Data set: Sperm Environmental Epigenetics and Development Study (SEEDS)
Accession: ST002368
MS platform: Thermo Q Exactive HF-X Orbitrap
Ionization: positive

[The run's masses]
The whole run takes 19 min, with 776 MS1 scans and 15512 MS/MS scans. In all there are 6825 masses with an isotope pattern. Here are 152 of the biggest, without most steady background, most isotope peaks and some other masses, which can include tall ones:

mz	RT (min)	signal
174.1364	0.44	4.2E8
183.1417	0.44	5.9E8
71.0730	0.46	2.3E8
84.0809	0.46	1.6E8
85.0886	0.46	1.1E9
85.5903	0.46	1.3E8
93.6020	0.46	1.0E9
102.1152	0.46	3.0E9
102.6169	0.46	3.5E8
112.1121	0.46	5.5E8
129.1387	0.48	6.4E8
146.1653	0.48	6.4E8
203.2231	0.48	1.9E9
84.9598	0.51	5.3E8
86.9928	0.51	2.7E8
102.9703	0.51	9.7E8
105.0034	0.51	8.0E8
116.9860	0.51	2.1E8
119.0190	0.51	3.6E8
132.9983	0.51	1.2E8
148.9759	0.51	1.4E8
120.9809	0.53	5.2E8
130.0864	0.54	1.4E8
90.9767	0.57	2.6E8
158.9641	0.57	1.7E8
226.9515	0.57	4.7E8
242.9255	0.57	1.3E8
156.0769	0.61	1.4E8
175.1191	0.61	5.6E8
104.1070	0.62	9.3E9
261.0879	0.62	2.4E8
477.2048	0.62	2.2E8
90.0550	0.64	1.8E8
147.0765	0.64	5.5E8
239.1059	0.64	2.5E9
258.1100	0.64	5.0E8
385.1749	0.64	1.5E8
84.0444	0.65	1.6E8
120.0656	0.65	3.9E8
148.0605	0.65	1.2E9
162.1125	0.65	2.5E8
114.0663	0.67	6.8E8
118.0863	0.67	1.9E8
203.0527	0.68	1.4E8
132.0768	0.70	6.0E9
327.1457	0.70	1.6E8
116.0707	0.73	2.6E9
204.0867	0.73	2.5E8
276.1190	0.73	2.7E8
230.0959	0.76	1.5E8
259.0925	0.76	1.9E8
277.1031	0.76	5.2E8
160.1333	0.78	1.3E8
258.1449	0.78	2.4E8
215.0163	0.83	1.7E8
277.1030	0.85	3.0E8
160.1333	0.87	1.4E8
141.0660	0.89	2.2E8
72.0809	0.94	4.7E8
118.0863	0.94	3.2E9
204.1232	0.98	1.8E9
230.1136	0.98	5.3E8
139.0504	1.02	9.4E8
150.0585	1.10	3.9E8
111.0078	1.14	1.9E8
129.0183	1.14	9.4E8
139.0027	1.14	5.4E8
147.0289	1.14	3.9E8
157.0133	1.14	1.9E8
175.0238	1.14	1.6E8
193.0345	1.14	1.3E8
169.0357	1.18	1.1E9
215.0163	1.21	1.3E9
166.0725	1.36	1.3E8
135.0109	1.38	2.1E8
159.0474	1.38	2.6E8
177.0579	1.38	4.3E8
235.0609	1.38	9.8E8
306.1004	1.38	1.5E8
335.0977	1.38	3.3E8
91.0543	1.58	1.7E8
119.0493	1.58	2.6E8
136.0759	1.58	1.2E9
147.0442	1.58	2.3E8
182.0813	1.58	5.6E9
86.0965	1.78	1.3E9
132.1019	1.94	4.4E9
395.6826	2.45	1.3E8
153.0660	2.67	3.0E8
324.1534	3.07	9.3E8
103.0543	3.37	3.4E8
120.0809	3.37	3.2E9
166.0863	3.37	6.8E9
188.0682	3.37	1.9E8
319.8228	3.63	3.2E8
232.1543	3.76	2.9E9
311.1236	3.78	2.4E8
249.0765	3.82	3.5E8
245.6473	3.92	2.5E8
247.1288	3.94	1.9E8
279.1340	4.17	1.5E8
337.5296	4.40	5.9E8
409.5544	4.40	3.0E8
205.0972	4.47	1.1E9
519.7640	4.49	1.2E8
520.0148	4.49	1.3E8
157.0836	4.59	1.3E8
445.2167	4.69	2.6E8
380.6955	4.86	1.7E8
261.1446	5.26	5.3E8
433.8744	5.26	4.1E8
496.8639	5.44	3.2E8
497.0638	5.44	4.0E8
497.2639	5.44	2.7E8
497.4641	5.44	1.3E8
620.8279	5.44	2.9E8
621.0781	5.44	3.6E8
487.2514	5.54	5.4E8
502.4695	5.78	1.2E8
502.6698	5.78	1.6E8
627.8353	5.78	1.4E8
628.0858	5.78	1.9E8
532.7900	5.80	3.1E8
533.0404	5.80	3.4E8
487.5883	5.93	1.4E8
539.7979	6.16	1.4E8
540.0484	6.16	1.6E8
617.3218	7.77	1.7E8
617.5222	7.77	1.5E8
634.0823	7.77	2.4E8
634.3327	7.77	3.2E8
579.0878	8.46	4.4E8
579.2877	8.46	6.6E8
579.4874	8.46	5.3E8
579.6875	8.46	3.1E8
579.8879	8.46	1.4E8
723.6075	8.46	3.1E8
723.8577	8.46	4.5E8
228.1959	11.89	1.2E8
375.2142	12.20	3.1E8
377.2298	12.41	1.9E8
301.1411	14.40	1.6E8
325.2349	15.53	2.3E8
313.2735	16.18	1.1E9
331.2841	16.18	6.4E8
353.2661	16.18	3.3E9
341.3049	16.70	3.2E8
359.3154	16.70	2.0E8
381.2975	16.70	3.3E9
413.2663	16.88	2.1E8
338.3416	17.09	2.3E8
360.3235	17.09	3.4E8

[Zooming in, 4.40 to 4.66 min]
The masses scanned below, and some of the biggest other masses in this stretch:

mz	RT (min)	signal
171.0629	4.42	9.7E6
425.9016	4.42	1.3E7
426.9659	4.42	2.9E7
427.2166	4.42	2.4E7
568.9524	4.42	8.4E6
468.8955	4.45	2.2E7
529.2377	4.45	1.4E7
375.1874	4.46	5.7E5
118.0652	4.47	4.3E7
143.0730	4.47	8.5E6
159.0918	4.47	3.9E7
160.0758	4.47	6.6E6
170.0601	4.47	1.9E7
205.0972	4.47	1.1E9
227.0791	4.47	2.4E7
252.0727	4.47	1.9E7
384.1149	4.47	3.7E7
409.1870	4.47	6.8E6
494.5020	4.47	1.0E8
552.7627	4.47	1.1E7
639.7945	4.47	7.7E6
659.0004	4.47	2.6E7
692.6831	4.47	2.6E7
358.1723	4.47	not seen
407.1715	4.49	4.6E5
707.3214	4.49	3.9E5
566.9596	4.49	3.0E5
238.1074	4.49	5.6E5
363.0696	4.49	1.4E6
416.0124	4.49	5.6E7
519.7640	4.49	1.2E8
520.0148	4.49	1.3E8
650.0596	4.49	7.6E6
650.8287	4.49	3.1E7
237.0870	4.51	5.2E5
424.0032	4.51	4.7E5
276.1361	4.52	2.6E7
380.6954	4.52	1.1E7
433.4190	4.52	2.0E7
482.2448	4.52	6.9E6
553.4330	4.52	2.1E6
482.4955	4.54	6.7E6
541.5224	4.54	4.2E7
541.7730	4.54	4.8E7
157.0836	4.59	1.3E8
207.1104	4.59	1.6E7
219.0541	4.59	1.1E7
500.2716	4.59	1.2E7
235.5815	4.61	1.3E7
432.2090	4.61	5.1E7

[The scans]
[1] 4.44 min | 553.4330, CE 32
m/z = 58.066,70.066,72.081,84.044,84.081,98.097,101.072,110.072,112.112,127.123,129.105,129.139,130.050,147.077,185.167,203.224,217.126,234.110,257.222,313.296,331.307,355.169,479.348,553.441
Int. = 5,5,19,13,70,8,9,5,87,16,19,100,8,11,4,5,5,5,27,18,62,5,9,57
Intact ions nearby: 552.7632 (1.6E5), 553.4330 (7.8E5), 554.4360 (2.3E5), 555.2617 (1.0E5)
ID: Low-mass fragments fit 147.077 C5H11N2O3+, 130.050 C5H8NO3+, 129.139 C7H17N2+, 112.112 C7H14N+, 101.072 C4H9N2O+, 98.097 C6H12N+, 84.081 C5H10N+, 84.044 C4H6NO+, 72.081 C4H10N+. Often a marker: 84.081 (lysine or pipecolate immonium); isomers are possible. Ranked ion formulas (unconfirmed): C30H57N4O5+ 0.21.

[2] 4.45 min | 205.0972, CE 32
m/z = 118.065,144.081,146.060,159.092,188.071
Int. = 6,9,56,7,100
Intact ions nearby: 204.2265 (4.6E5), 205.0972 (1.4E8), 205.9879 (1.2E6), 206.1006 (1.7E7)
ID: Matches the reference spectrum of Tryptophan. Formula C11H12N2O2, ion [M+H]+, structure NC(Cc1c[nH]c2ccccc12)C(=O)O. The isomer O=C(O)CNCc1c[nH]c2ccccc12 fits about as well. Belongs to Indoles and derivatives.
Fragment ions: 118.065: C8H8N+ (C3H5NO2 lost); 144.081: C10H10N+ (CH3NO2 lost); 146.060: C9H8NO+ (C2H5NO lost); 159.092: C10H11N2+ (CH2O2 lost); 188.071: C11H10NO2+ (NH3 lost)

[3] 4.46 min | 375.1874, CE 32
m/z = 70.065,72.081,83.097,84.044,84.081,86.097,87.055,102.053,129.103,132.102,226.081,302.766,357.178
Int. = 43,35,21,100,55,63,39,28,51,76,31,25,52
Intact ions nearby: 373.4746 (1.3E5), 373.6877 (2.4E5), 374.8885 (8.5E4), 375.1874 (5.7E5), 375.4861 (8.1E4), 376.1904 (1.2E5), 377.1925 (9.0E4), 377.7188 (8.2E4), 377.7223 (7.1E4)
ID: Tentatively Glu-Asn-Leu, CC(C)CC(NC(=O)C(CC(N)=O)NC(=O)C(N)CCC(=O)O)C(=O)O or a related isomer (C15H26N4O7, [M+H]+). This scan alone may not settle the call. Estimated probability 0.50.
Fragment ions: 70.065: C4H8N+; 72.081: C4H10N+; 84.044: C4H6NO+; 84.081: C5H10N+; 86.097: C5H12N+; 87.055: C3H7N2O+; 129.103: C6H13N2O+; 132.102: C6H14NO2+; 357.178: C15H25N4O6+ (H2O lost)
Candidates for C15H26N4O7 [M+H]+, with the chance of each: Glu-Asn-Leu, CC(C)CC(NC(=O)C(CC(N)=O)NC(=O)C(N)CCC(=O)O)C(=O)O 8%; Glu-Asn-Ile, CCC(C)C(NC(=O)C(CC(N)=O)NC(=O)C(N)CCC(=O)O)C(=O)O 5%; other 87%

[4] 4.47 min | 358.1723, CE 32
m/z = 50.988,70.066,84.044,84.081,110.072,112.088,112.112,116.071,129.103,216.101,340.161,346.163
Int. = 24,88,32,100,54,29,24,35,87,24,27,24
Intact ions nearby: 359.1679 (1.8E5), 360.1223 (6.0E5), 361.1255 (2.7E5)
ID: Low-mass fragments fit 112.112 C7H14N+, 110.072 C5H8N3+, 84.081 C5H10N+, 84.044 C4H6NO+, 70.066 C4H8N+. Often a marker: 110.072 (histidine immonium), 84.081 (lysine or pipecolate immonium), 84.044 (glutamate or glutamine fragment); isomers are possible.

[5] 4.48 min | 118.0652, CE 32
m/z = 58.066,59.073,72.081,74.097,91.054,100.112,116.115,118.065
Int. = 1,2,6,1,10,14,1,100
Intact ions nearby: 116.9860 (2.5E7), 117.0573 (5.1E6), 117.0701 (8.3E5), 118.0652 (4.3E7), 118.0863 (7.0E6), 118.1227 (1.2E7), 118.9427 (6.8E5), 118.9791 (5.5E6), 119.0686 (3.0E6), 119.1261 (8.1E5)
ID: The ion is C8H8N+.

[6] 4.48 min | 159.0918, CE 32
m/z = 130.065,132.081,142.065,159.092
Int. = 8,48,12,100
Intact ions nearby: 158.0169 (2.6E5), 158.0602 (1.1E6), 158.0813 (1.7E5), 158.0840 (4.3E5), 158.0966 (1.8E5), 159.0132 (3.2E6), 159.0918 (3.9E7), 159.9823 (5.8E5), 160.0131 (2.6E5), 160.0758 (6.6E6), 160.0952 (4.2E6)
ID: The ion is C10H11N2+. Estimated probability 1.00.
Fragment ions: 130.065: C9H8N+ (CH3N lost); 132.081: C9H10N+ (HCN lost); 142.065: C10H8N+ (NH3 lost); 159.092: C10H11N2+ precursor

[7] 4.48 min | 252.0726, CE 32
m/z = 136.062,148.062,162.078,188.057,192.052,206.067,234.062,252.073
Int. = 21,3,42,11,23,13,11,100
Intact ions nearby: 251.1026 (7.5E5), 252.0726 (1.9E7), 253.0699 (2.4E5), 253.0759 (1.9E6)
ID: The ion is C9H10N5O4+. Estimated probability 1.00. Likely class: Carboxylic acids and derivatives.
Fragment ions: 136.062: C5H6N5+ (C4H4O4 lost); 148.062: C6H6N5+ (C3H4O4 lost); 162.078: C7H8N5+ (C2H2O4 lost); 188.057: C8H6N5O+ (CH2O2 + H2O lost); 192.052: C7H6N5O2+ (C2H4O2 lost); 206.067: C8H8N5O2+ (CH2O2 lost); 234.062: C9H8N5O3+ (H2O lost); 252.073: C9H10N5O4+ precursor

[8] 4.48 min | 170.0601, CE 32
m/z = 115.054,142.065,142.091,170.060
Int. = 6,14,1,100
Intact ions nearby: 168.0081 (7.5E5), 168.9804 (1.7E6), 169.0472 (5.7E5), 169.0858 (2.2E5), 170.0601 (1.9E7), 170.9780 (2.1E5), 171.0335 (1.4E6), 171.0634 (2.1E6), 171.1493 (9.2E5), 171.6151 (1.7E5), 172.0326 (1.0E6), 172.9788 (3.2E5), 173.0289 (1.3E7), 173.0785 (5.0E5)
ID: The ion is C11H8NO+. Estimated probability 1.00.
Fragment ions: 115.054: C9H7+ (C2HNO lost); 142.065: C10H8N+ (CO lost); 170.060: C11H8NO+ precursor
Candidates for C11H9NO2 [M+H-H2O]+, with the chance of each: 3-amino-2-naphthoic acid, Nc1cc2ccccc2cc1C(=O)O 26%; Indoleacrylic acid, O=C(O)C=Cc1c[nH]c2ccccc12 7%; other 67%

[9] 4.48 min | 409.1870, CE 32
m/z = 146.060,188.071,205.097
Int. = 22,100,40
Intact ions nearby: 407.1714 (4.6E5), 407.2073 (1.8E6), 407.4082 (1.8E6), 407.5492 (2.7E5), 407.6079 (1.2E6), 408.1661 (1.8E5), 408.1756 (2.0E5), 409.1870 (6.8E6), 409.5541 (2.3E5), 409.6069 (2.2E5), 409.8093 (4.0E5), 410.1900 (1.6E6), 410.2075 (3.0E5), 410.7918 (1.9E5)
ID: Comes out with scan 2, and the two masses fit one molecule, C11H12N2O2, as [M+H]+ there and [2M+H]+ here. That would make the ion C22H25N4O4+.
Fragment ions: 146.060: C9H8NO+; 188.071: C11H10NO2+; 205.097: C11H13N2O2+

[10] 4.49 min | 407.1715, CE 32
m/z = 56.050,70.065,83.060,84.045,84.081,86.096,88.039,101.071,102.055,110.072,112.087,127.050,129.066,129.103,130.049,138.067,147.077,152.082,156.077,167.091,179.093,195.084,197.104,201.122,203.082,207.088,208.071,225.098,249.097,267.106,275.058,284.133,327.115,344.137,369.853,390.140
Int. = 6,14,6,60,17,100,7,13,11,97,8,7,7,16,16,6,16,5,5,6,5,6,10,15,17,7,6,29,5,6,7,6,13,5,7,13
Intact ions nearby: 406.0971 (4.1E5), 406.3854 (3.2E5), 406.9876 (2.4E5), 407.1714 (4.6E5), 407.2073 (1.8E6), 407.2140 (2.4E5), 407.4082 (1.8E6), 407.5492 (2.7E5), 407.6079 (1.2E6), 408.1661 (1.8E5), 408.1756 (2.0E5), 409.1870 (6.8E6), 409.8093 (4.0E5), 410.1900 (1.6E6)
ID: Ranked ion formulas (unconfirmed): C22H23N4O4+ 0.70. Top candidate: [M+H]+ of C22H22N4O4. If C22H23N4O4+: peaks explained: 225.098 C9H13N4O3+, 208.071 C9H10N3O3+, 207.088 C9H11N4O2+, 203.082 C11H11N2O2+, 197.104 C8H13N4O2+, 179.093 C8H11N4O+, 156.077 C6H10N3O2+, 152.082 C7H10N3O+, 147.077 C5H11N2O3+, 138.067 C6H8N3O+, 130.049 C5H8NO3+, 129.103 C6H13N2O+, 129.066 C5H9N2O2+, 127.050 C5H7N2O2+, 112.087 C5H10N3+, 110.072 C5H8N3+, 102.055 C4H8NO2+, 101.071 C4H9N2O+, 88.039 C3H6NO2+, 86.096 C5H12N+, 84.081 C5H10N+, 84.045 C4H6NO+, 83.060 C4H7N2+, 70.065 C4H8N+, 56.050 C3H6N+. The spectrum may be mixed.

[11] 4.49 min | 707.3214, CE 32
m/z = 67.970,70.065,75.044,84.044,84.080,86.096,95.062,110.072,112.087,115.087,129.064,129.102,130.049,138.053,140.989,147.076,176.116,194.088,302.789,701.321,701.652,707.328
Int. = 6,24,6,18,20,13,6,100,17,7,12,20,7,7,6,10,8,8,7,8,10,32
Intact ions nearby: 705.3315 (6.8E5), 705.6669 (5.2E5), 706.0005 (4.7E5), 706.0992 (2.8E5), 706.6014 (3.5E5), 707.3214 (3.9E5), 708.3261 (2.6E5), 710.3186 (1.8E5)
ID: Low-mass fragments fit 115.087 C5H11N2O+, 112.087 C5H10N3+, 110.072 C5H8N3+, 86.096 C5H12N+, 84.080 C5H10N+, 84.044 C4H6NO+, 75.044 C3H7O2+, 70.065 C4H8N+. Often a marker: 110.072 (histidine immonium), 84.080 (lysine or pipecolate immonium), 84.044 (glutamate or glutamine fragment); isomers are possible.

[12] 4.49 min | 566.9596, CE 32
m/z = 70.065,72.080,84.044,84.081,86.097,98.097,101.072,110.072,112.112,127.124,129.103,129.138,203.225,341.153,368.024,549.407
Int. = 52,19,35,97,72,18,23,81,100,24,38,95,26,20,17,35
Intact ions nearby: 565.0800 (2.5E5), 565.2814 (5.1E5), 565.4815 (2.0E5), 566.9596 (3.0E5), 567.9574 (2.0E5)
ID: Low-mass fragments fit 129.103 C6H13N2O+, 112.112 C7H14N+, 110.072 C5H8N3+, 98.097 C6H12N+, 86.097 C5H12N+, 84.081 C5H10N+, 84.044 C4H6NO+, 72.080 C4H10N+, 70.065 C4H8N+. Often a marker: 110.072 (histidine immonium), 86.097 (leucine or isoleucine immonium), 84.081 (lysine or pipecolate immonium); isomers are possible.

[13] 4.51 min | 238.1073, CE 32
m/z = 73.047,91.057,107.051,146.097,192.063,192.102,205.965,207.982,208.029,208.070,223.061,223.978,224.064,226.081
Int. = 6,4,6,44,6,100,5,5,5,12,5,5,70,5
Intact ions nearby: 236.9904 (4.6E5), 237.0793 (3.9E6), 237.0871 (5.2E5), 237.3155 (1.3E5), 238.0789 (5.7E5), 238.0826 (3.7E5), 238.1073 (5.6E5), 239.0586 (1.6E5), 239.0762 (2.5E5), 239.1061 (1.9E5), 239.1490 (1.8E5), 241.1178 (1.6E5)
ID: [M+H]+ of C12H15NO4; probably 1-carboxyethylphenylalanine, CC(NC(Cc1ccccc1)C(=O)O)C(=O)O or a near isomer. Estimated probability 0.74. Likely class: Carboxylic acids and derivatives. The spectrum may be mixed.
Fragment ions: 146.097: C10H12N+ (C2H4O4 lost); 192.102: C11H14NO2+ (CH2O2 lost)
Candidates for C12H15NO4 [M+H]+, with the chance of each: 1-carboxyethylphenylalanine, CC(NC(Cc1ccccc1)C(=O)O)C(=O)O 29%; other 71%

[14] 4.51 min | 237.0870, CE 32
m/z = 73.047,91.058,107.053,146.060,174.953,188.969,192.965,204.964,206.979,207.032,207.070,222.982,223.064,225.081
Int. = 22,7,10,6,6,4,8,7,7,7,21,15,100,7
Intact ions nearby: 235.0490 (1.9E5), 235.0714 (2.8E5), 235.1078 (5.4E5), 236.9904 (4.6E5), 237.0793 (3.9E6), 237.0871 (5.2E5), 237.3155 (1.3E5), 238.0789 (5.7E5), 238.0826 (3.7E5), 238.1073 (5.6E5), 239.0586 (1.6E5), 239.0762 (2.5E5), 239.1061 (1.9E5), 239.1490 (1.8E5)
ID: Likely siloxane background ion. Estimated probability 0.95. The spectrum may be mixed.

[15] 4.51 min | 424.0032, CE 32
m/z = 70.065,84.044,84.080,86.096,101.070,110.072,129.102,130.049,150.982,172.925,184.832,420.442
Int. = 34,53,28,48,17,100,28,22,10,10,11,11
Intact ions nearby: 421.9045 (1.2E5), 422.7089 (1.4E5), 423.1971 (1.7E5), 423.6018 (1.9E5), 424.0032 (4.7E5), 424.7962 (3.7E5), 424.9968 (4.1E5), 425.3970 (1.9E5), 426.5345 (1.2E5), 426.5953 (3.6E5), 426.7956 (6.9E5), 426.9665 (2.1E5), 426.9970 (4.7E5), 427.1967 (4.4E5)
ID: Low-mass fragments fit 129.102 C6H13N2O+, 110.072 C5H8N3+, 86.096 C5H12N+, 84.080 C5H10N+, 84.044 C4H6NO+, 70.065 C4H8N+. Often a marker: 110.072 (histidine immonium), 86.096 (leucine or isoleucine immonium), 84.080 (lysine or pipecolate immonium); isomers are possible.

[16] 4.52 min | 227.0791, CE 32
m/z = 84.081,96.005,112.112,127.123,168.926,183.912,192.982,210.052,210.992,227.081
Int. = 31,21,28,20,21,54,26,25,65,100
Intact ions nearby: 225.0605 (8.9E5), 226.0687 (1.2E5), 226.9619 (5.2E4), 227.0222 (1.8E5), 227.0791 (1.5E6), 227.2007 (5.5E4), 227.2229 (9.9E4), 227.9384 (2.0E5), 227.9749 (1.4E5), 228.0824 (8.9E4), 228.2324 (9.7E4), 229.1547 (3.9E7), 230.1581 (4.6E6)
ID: Comes out with scan 2, and together they fit one molecule, C11H12N2O2, as [M+H]+ there and [M+Na]+ here. That would make the ion C11H12N2NaO2+.

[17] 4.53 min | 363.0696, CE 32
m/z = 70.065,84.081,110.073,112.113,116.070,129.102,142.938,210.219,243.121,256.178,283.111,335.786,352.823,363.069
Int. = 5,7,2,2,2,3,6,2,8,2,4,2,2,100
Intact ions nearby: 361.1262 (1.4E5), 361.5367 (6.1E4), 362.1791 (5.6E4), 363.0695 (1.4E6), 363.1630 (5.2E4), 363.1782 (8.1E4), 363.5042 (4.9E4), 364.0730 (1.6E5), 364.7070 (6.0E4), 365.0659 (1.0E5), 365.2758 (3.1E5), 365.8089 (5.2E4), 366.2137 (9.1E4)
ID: Low-mass fragments fit 129.102 C6H13N2O+, 84.081 C5H10N+, 70.065 C4H8N+. Often a marker: 84.081 (lysine or pipecolate immonium), 70.065 (proline immonium); isomers are possible.

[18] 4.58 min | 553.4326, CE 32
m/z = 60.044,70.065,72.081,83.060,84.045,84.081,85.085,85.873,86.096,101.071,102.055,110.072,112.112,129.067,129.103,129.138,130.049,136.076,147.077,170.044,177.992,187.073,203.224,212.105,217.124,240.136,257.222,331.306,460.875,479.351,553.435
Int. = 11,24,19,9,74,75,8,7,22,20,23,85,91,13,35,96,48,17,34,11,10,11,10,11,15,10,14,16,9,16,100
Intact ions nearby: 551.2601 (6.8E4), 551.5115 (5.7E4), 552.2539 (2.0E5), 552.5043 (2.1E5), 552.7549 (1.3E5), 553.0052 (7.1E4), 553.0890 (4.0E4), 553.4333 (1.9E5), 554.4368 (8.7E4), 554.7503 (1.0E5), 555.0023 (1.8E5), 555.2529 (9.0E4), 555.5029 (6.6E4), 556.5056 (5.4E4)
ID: Best ion formula, uncertain: C30H57N4O5+. This ion alone may not settle the call. Estimated probability 0.71. The spectrum may be mixed.
Fragment ions: 60.044: C2H6NO+; 70.065: C4H8N+; 72.081: C4H10N+; 83.060: C4H7N2+; 84.045: C4H6NO+; 84.081: C5H10N+; 86.096: C5H12N+; 101.071: C4H9N2O+; 102.055: C4H8NO2+; 110.072: C5H8N3+; 112.112: C7H14N+; 129.103: C6H13N2O+; 129.138: C7H17N2+; 130.049: C5H8NO3+; 136.076: C8H10NO+; 147.077: C5H11N2O3+; 212.105: C11H16O4+•; 217.124: C14H17O2+; 257.222: C14H29N2O2+; 553.435: C30H57N4O5+ precursor

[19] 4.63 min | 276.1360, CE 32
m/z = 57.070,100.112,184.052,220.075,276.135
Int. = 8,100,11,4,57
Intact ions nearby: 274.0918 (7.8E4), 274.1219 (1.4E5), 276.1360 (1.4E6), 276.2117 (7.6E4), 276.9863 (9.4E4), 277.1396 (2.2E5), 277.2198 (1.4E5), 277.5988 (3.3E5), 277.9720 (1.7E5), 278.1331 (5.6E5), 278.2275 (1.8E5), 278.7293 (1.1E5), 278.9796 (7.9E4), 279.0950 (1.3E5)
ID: Ranked ion formulas (unconfirmed): C12H23NO4P+ 0.59; C13H23ClNO3+ 0.38. If C12H23NO4P+: fragments: 100.112 C6H14N+, 57.070 C4H9+.

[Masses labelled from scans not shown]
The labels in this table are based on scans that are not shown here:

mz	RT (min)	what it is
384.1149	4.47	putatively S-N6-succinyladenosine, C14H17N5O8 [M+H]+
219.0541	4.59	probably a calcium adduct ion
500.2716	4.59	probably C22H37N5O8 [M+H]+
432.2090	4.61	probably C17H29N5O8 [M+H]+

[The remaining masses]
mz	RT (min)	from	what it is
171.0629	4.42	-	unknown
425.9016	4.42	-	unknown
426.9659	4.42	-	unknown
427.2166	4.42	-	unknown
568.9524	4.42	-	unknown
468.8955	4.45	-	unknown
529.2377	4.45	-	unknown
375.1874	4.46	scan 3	tentatively Glu-Asn-Leu or an isomer, C15H26N4O7 [M+H]+
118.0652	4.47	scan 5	probably C8H8N+
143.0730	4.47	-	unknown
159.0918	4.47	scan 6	C10H11N2+
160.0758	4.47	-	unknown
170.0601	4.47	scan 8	C11H8NO+
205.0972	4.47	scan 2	putatively Tryptophan or an isomer, C11H12N2O2 [M+H]+
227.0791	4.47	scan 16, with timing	probably [M+Na]+ of the molecule that gives 205.0972 (putatively Tryptophan or an isomer)
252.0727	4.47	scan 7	C9H10N5O4+
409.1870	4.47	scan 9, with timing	probably [2M+H]+ of the molecule that gives 205.0972 (putatively Tryptophan or an isomer)
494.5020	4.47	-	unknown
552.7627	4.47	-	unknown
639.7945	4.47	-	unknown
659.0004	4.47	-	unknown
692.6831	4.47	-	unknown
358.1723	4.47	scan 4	unknown
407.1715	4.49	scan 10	unknown
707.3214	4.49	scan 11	unknown
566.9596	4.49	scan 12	unknown
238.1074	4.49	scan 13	likely 1-carboxyethylphenylalanine or an isomer, C12H15NO4 [M+H]+ (the spectrum may be mixed)
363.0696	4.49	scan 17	unknown
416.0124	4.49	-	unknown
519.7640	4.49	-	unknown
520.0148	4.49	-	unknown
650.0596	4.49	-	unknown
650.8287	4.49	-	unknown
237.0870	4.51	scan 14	probably a siloxane background ion
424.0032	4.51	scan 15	unknown
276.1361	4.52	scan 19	unknown
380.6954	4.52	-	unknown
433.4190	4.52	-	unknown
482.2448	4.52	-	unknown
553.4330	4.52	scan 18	tentatively C30H57N4O5+ (the spectrum may be mixed)
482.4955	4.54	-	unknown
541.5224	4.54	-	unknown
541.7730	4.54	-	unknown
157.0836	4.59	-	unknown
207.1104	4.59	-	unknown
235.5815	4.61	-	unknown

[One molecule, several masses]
- At 4.47 min, 3 masses probably come from one molecule, putatively Tryptophan or an isomer (C11H12N2O2): 205.0972 [M+H]+, 227.0791 [M+Na]+ and 409.1870 [2M+H]+.